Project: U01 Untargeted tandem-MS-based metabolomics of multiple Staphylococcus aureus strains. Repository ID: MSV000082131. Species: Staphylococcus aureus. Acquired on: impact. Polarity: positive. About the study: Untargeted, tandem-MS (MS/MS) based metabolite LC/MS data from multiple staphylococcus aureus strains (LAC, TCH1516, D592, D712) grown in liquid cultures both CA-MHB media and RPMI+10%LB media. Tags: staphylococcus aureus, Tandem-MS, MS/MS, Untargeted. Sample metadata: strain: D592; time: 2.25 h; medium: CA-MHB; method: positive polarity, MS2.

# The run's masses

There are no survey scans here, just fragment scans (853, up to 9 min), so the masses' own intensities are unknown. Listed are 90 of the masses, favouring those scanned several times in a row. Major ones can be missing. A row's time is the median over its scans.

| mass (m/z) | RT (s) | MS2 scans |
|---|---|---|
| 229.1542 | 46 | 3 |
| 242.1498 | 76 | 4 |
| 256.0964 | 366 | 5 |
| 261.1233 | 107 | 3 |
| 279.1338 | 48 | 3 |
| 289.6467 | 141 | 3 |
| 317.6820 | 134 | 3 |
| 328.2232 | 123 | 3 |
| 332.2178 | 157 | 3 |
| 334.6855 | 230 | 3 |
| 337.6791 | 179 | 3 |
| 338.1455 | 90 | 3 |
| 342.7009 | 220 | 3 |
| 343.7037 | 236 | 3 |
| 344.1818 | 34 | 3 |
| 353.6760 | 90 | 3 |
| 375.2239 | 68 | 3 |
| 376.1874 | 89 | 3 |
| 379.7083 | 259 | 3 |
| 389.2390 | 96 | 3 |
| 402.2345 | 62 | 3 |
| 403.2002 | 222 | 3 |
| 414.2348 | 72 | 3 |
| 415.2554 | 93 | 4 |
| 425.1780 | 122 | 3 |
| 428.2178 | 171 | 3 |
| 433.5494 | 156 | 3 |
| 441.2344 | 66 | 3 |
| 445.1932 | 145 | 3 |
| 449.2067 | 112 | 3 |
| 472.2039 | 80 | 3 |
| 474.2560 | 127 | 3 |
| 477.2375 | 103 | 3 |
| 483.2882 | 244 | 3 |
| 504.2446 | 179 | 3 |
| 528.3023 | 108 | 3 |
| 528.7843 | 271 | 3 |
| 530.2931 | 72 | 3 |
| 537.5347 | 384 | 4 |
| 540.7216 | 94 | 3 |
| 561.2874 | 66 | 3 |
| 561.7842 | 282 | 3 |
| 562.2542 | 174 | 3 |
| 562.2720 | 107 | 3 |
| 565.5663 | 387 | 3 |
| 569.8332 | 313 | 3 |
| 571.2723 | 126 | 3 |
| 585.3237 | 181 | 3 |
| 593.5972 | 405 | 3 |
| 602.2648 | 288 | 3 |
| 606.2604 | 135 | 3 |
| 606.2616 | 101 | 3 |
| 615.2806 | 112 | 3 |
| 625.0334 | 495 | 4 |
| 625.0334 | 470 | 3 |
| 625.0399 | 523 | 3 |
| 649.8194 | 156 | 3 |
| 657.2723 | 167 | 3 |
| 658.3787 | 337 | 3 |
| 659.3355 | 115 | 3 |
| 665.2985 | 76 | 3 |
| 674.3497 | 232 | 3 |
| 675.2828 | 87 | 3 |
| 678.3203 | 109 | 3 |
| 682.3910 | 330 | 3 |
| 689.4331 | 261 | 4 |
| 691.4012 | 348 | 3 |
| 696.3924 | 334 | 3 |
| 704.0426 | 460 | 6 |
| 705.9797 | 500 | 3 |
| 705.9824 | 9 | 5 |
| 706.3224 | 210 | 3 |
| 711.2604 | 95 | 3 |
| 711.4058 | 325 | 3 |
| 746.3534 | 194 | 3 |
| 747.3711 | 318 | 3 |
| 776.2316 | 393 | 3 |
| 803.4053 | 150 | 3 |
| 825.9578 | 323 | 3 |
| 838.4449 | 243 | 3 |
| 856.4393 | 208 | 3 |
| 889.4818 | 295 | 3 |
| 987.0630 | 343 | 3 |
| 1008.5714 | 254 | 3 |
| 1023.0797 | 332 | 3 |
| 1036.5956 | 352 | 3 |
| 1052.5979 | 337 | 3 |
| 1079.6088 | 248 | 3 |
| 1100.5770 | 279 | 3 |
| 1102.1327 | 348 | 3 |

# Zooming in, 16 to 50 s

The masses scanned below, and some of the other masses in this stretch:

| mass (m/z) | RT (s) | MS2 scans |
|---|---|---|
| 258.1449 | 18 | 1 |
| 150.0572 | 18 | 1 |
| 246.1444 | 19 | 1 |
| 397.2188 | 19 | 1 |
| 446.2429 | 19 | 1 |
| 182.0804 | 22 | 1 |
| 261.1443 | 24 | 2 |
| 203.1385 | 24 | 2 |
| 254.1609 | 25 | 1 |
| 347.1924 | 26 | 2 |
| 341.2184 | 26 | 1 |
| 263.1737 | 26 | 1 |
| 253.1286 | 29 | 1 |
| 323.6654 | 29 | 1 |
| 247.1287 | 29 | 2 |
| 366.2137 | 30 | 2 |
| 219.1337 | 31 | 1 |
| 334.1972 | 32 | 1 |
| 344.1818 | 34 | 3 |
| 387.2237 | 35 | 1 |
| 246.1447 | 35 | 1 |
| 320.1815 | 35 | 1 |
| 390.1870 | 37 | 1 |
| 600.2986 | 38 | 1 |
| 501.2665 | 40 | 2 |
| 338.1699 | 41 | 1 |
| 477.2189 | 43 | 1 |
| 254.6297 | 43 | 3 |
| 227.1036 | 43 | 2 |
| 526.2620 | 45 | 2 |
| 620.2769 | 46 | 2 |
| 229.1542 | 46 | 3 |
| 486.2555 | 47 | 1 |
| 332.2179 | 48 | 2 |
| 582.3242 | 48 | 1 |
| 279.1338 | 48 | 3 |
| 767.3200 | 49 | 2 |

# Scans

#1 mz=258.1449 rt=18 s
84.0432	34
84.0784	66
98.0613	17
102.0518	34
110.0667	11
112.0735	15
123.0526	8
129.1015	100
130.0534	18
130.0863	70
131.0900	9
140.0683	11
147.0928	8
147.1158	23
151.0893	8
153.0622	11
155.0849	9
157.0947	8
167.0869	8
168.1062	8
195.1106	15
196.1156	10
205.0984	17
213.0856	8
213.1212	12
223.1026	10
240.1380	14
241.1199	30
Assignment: C11H20N3O4+; most likely C11H19N3O4 as [M+H]+. No structure assigned.

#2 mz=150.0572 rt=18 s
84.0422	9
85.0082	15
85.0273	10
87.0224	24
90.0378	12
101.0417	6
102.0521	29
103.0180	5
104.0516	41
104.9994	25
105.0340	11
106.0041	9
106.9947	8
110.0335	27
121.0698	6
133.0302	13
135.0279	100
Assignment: Composition C5H12NO2S+; not identified further. Much of the strong signal is not assigned to this ion.

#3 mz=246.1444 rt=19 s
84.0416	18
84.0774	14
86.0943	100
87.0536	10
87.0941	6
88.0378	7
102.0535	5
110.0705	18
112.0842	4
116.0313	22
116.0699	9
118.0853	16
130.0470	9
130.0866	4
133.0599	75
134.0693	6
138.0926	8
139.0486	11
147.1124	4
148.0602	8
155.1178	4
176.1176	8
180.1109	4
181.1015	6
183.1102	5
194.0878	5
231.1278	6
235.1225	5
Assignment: Tentative composition C10H20N3O4+.

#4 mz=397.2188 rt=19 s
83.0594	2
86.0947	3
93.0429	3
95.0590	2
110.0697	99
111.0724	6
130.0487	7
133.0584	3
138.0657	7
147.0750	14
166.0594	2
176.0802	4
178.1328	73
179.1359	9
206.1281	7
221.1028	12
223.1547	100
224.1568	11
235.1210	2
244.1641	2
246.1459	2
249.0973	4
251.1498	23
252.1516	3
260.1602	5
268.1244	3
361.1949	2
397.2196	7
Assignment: [M+H]+ of C17H28N6O5; a weak lead is CC(C)CC(NC(=O)C(N)Cc1cnc[nH]1)C(=O)NC(CCC(N)=O)C(=O)O or something close to it. Class: Polypeptides.
Assigned peaks:
- m/z 397.2196 precursor
- m/z 260.1602 C11H22N3O4+
- m/z 251.1498 C12H19N4O2+
- m/z 249.0973 C11H13N4O3+
- m/z 221.1028 C10H13N4O2+
- m/z 206.1281 C11H16N3O+
- m/z 178.1328 C10H16N3+
- m/z 147.0750 C5H11N2O3+
- m/z 138.0657 C6H8N3O+
- m/z 130.0487 C5H8NO3+
- m/z 110.0697 C5H8N3+
Chance of each structure for C17H28N6O5 [M+H]+:
- 0.10 CC(C)CC(NC(=O)C(N)Cc1cnc[nH]1)C(=O)NC(CCC(N)=O)C(=O)O
- 0.04 CCC(C)C(NC(=O)C(N)Cc1cnc[nH]1)C(=O)NC(CCC(N)=O)C(=O)O
- 0.86 something else

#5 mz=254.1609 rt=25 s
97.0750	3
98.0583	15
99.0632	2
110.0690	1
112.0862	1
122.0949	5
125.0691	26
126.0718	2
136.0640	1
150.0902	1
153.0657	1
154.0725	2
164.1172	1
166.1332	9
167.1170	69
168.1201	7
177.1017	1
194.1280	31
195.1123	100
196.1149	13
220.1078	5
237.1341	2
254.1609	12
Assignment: [M+H]+ of C11H19N5O2; a weak lead is Verpacamide A, NC(N)=NCCCC1NC(=O)C2CCCN2C1=O or something close to it.
Assigned peaks:
- m/z 254.1609 precursor
- m/z 195.1123 C10H15N2O2+
- m/z 194.1280 C10H16N3O+
- m/z 167.1170 C9H15N2O+
- m/z 166.1332 C9H16N3+
- m/z 122.0949 C8H12N+

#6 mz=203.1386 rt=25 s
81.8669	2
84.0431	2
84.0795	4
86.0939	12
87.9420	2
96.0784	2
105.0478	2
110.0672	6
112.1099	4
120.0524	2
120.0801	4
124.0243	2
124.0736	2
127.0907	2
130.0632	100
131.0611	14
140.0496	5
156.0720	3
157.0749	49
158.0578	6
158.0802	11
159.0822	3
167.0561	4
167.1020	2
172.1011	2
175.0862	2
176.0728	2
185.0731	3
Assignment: C9H19N2O3+; most likely C9H18N2O3 as [M+H]+. No structure assigned. A better scan would help confirm this.
Assigned peaks:
- m/z 120.0801 C8H10N+

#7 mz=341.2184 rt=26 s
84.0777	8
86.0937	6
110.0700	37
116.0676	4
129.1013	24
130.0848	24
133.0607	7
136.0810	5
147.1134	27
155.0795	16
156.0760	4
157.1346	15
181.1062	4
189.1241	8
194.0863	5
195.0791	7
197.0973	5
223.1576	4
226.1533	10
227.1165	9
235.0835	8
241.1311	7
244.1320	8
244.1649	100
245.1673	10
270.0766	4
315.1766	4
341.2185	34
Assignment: [M+H]+ of C16H28N4O4; probably prolylprolyllysine, NCCCCC(NC(=O)C1CCCN1C(=O)C1CCCN1)C(=O)O or a near isomer.
Assigned peaks:
- m/z 341.2185 precursor
- m/z 244.1649 C11H22N3O3+
- m/z 244.1320 C15H18NO2+
- m/z 241.1311 C15H17N2O+
- m/z 227.1165 C14H15N2O+
- m/z 226.1533 C11H20N3O2+
- m/z 189.1241 C8H17N2O3+
- m/z 156.0760 C6H10N3O2+
- m/z 155.0795 C7H11N2O2+
- m/z 147.1134 C6H15N2O2+
- m/z 133.0607 C4H9N2O3+
- m/z 130.0848 C6H12NO2+
- m/z 129.1013 C6H13N2O+
- m/z 110.0700 C5H8N3+
Chance of each structure for C16H28N4O4 [M+H]+:
- 0.25 prolylprolyllysine, NCCCCC(NC(=O)C1CCCN1C(=O)C1CCCN1)C(=O)O
- 0.75 something else

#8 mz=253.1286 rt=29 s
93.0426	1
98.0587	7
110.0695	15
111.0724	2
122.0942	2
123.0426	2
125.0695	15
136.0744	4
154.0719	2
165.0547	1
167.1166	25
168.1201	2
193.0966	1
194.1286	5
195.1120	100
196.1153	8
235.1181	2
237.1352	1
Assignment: Tentative composition C11H17N4O3+. This ion alone may not settle the call.
Assigned peaks:
- m/z 195.1120 C10H15N2O2+
- m/z 194.1286 C10H16N3O+
- m/z 167.1166 C9H15N2O+
- m/z 125.0695 C6H9N2O+
- m/z 110.0695 C5H8N3+
- m/z 98.0587 C5H8NO+

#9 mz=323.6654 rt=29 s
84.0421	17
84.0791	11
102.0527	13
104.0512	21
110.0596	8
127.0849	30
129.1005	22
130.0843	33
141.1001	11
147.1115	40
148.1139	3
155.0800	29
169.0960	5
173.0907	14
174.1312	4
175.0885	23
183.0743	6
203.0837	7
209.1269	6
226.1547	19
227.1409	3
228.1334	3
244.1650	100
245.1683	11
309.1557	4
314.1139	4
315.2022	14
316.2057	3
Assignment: Fragments with one fitting formula: 84.0791 C5H10N+.

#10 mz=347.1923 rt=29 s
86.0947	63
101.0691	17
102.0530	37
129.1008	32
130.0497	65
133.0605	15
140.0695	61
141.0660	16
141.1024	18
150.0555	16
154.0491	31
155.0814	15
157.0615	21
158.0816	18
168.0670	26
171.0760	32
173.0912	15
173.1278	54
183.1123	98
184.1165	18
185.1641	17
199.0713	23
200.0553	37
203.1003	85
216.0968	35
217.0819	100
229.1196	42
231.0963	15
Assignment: C14H27N4O6+; most likely C14H26N4O6 as [M+H]+. No structure assigned. A better scan would help confirm this.
Assigned peaks:
- m/z 231.0963 C9H15N2O5+
- m/z 217.0819 C8H13N2O5+
- m/z 216.0968 C8H14N3O4+
- m/z 203.1003 C8H15N2O4+
- m/z 200.0553 C8H10NO5+
- m/z 199.0713 C8H11N2O4+
- m/z 185.1641 C10H21N2O+
- m/z 183.1123 C9H15N2O2+
- m/z 173.1278 C8H17N2O2+
- m/z 173.0912 C7H13N2O3+
- m/z 171.0760 C7H11N2O3+
- m/z 158.0816 C7H12NO3+
- m/z 155.0814 C7H11N2O2+
- m/z 154.0491 C7H8NO3+
- m/z 150.0555 C8H8NO2+
- m/z 141.1024 C7H13N2O+
- m/z 141.0660 C6H9N2O2+
- m/z 140.0695 C7H10NO2+
- m/z 133.0605 C4H9N2O3+
- m/z 130.0497 C5H8NO3+
- m/z 129.1008 C6H13N2O+
- m/z 101.0691 C4H9N2O+
- m/z 86.0947 C5H12N+

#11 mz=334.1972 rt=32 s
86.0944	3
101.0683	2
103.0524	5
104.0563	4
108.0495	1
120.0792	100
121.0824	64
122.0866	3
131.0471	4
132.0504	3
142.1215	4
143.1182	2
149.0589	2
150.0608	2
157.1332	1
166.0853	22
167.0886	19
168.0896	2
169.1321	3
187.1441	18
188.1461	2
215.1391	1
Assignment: C14H28N3O6+; most likely C14H27N3O6 as [M+H]+. No structure assigned. A better scan would help confirm this.
Assigned peaks:
- m/z 187.1441 C9H19N2O2+
- m/z 166.0853 C9H12NO2+
- m/z 120.0792 C8H10N+
- m/z 103.0524 C8H7+

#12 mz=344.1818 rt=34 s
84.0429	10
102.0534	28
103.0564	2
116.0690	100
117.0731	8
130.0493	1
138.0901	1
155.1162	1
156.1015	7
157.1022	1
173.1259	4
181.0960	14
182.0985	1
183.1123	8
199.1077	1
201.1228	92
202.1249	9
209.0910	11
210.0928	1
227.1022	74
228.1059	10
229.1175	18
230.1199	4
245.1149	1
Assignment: [M+H]+ of C15H25N3O6; a weak lead is Glu-Val-Pro, CC(C)C(NC(=O)C(N)CCC(=O)O)C(=O)N1CCCC1C(=O)O or something close to it. Class: Carboxylic acids and derivatives.
Assigned peaks:
- m/z 229.1175 C10H17N2O4+
- m/z 227.1022 C10H15N2O4+
- m/z 209.0910 C10H13N2O3+
- m/z 201.1228 C9H17N2O3+
- m/z 183.1123 C9H15N2O2+
- m/z 181.0960 C9H13N2O2+
- m/z 156.1015 C8H14NO2+
- m/z 116.0690 C5H10NO2+
- m/z 102.0534 C4H8NO2+
- m/z 84.0429 C4H6NO+

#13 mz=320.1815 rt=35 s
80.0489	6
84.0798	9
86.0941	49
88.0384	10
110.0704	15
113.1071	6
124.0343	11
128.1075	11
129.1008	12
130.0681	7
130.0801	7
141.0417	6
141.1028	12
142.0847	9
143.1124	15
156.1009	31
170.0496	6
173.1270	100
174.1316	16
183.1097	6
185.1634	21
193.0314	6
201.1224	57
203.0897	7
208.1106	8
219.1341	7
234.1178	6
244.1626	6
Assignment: C13H26N3O6+; most likely C13H25N3O6 as [M+H]+. No structure assigned. A better scan would help confirm this.
Assigned peaks:
- m/z 244.1626 C11H22N3O3+
- m/z 219.1341 C9H19N2O4+
- m/z 203.0897 C9H15O5+
- m/z 201.1224 C9H17N2O3+
- m/z 185.1634 C10H21N2O+
- m/z 173.1270 C8H17N2O2+
- m/z 156.1009 C8H14NO2+
- m/z 142.0847 C7H12NO2+
- m/z 141.1028 C7H13N2O+
- m/z 129.1008 C6H13N2O+
- m/z 128.1075 C7H14NO+
- m/z 113.1071 C6H13N2+
- m/z 110.0704 C5H8N3+
- m/z 88.0384 C3H6NO2+
- m/z 84.0798 C5H10N+
- m/z 80.0489 C5H6N+

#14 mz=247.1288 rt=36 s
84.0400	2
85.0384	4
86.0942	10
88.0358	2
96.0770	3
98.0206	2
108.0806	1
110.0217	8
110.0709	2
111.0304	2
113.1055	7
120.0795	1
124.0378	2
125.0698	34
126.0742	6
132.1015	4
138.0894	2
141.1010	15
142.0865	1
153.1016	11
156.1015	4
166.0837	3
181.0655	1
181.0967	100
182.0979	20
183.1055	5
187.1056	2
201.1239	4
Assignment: [M+H]+ of C10H18N2O5; a weak lead is aspartylleucine, CC(C)CC(NC(=O)C(N)CC(=O)O)C(=O)O or something close to it.
Assigned peaks:
- m/z 201.1239 C9H17N2O3+
- m/z 181.0967 C9H13N2O2+
- m/z 156.1015 C8H14NO2+
- m/z 153.1016 C8H13N2O+
- m/z 141.1010 C7H13N2O+
- m/z 132.1015 C6H14NO2+
- m/z 125.0698 C6H9N2O+
- m/z 113.1055 C6H13N2+
- m/z 110.0217 C5H4NO2+
- m/z 85.0384 C3H5N2O+

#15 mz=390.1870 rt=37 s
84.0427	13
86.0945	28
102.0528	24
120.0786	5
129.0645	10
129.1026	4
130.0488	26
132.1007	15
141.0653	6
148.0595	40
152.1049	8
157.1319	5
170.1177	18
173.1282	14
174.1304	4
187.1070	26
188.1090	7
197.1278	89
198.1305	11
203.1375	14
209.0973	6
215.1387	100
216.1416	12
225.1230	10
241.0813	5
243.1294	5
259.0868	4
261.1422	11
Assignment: [M+H]+ of C16H27N3O8; a weak lead is Glu-Leu-Glu, CC(C)CC(NC(=O)C(N)CCC(=O)O)C(=O)NC(CCC(=O)O)C(=O)O or something close to it.
Assigned peaks:
- m/z 261.1422 C11H21N2O5+
- m/z 241.0813 C10H13N2O5+
- m/z 225.1230 C11H17N2O3+
- m/z 215.1387 C10H19N2O3+
- m/z 203.1375 C9H19N2O3+
- m/z 197.1278 C10H17N2O2+
- m/z 187.1070 C8H15N2O3+
- m/z 173.1282 C8H17N2O2+
- m/z 170.1177 C9H16NO2+
- m/z 157.1319 C8H17N2O+
- m/z 152.1049 C9H14NO+
- m/z 148.0595 C5H10NO4+
- m/z 141.0653 C6H9N2O2+
- m/z 132.1007 C6H14NO2+
- m/z 130.0488 C5H8NO3+
- m/z 129.1026 C6H13N2O+
- m/z 129.0645 C5H9N2O2+
- m/z 84.0427 C4H6NO+

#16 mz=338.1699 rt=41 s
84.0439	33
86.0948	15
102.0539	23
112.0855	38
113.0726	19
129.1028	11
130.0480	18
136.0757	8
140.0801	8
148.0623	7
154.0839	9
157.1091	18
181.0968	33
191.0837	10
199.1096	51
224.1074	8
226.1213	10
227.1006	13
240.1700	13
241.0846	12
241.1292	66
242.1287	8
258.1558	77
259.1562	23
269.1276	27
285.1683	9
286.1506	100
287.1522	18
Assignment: Fragments with one fitting formula: 129.1028 C6H13N2O+, 102.0539 C4H8NO2+, 86.0948 C5H12N+, 84.0439 C4H6NO+. Commonly read as 86.0948 (leucine or isoleucine immonium), 84.0439 (glutamate or glutamine fragment), though other structures fit. Formula candidates: C16H24N3O5+, score 0.18.

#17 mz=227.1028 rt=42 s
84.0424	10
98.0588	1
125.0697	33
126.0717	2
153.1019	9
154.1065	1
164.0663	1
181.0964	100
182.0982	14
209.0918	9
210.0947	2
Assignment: [M+H]+ of C10H14N2O4; a weak lead is Cyclo(Pro-Glu), O=C(O)CCC1NC(=O)C2CCCN2C1=O or something close to it.
Assigned peaks:
- m/z 209.0918 C10H13N2O3+
- m/z 181.0964 C9H13N2O2+
- m/z 153.1019 C8H13N2O+
- m/z 125.0697 C6H9N2O+

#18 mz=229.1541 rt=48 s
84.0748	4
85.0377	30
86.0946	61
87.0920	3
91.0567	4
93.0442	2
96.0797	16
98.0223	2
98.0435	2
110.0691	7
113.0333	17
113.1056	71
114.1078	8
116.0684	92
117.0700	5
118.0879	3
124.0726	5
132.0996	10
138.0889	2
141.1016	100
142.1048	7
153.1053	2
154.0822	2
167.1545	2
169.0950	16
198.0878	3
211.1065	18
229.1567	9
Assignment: C11H21N2O3+; most likely C11H20N2O3 as [M+H]+. No structure assigned. Class: Carboxylic acids and derivatives. A better scan would help confirm this.
Assigned peaks:
- m/z 169.0950 C8H13N2O2+
- m/z 141.1016 C7H13N2O+
- m/z 113.1056 C6H13N2+
- m/z 113.0333 C4H5N2O2+
- m/z 96.0797 C6H10N+

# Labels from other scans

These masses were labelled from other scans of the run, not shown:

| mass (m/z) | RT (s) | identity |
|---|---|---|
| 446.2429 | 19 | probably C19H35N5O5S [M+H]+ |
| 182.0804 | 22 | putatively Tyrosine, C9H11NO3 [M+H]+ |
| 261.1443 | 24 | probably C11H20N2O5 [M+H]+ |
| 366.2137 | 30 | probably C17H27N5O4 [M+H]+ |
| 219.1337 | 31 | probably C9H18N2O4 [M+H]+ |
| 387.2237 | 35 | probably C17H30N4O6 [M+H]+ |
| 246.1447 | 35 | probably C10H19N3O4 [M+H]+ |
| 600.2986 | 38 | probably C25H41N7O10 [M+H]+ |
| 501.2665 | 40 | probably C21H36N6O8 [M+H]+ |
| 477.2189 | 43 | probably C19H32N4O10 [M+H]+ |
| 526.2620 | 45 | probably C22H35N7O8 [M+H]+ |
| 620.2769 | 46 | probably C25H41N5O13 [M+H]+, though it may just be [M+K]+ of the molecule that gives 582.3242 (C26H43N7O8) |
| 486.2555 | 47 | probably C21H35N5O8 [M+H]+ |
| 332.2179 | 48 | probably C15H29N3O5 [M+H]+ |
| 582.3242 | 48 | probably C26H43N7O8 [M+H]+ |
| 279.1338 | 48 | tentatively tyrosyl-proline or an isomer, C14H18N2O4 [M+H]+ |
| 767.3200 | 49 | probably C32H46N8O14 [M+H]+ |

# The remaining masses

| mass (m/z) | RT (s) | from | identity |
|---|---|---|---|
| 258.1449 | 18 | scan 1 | probably C11H19N3O4 [M+H]+ |
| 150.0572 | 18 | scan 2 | probably C5H12NO2S+ (the spectrum may be mixed) |
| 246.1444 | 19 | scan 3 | tentatively C10H20N3O4+ |
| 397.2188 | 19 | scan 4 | tentatively CC(C)CC(NC(=O)C(N)Cc1cnc[nH]1)C(=O)NC(CCC(N)=O)C(=O)O or an isomer, C17H28N6O5 [M+H]+ |
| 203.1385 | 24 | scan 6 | probably C9H18N2O3 [M+H]+ |
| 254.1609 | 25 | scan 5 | tentatively Verpacamide A or an isomer, C11H19N5O2 [M+H]+ |
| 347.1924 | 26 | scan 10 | probably C14H26N4O6 [M+H]+ |
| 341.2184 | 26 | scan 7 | likely prolylprolyllysine or an isomer, C16H28N4O4 [M+H]+ |
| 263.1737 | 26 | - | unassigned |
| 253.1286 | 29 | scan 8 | tentatively C11H17N4O3+ |
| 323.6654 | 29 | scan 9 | unassigned |
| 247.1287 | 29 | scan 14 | tentatively aspartylleucine or an isomer, C10H18N2O5 [M+H]+ |
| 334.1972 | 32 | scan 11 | probably C14H27N3O6 [M+H]+ |
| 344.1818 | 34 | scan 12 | tentatively Glu-Val-Pro or an isomer, C15H25N3O6 [M+H]+ |
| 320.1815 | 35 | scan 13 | probably C13H25N3O6 [M+H]+ |
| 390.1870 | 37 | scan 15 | tentatively Glu-Leu-Glu or an isomer, C16H27N3O8 [M+H]+ |
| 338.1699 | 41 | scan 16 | unassigned |
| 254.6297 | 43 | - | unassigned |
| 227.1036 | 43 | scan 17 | tentatively Cyclo(Pro-Glu) or an isomer, C10H14N2O4 [M+H]+ |
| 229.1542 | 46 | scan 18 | probably C11H20N2O3 [M+H]+ |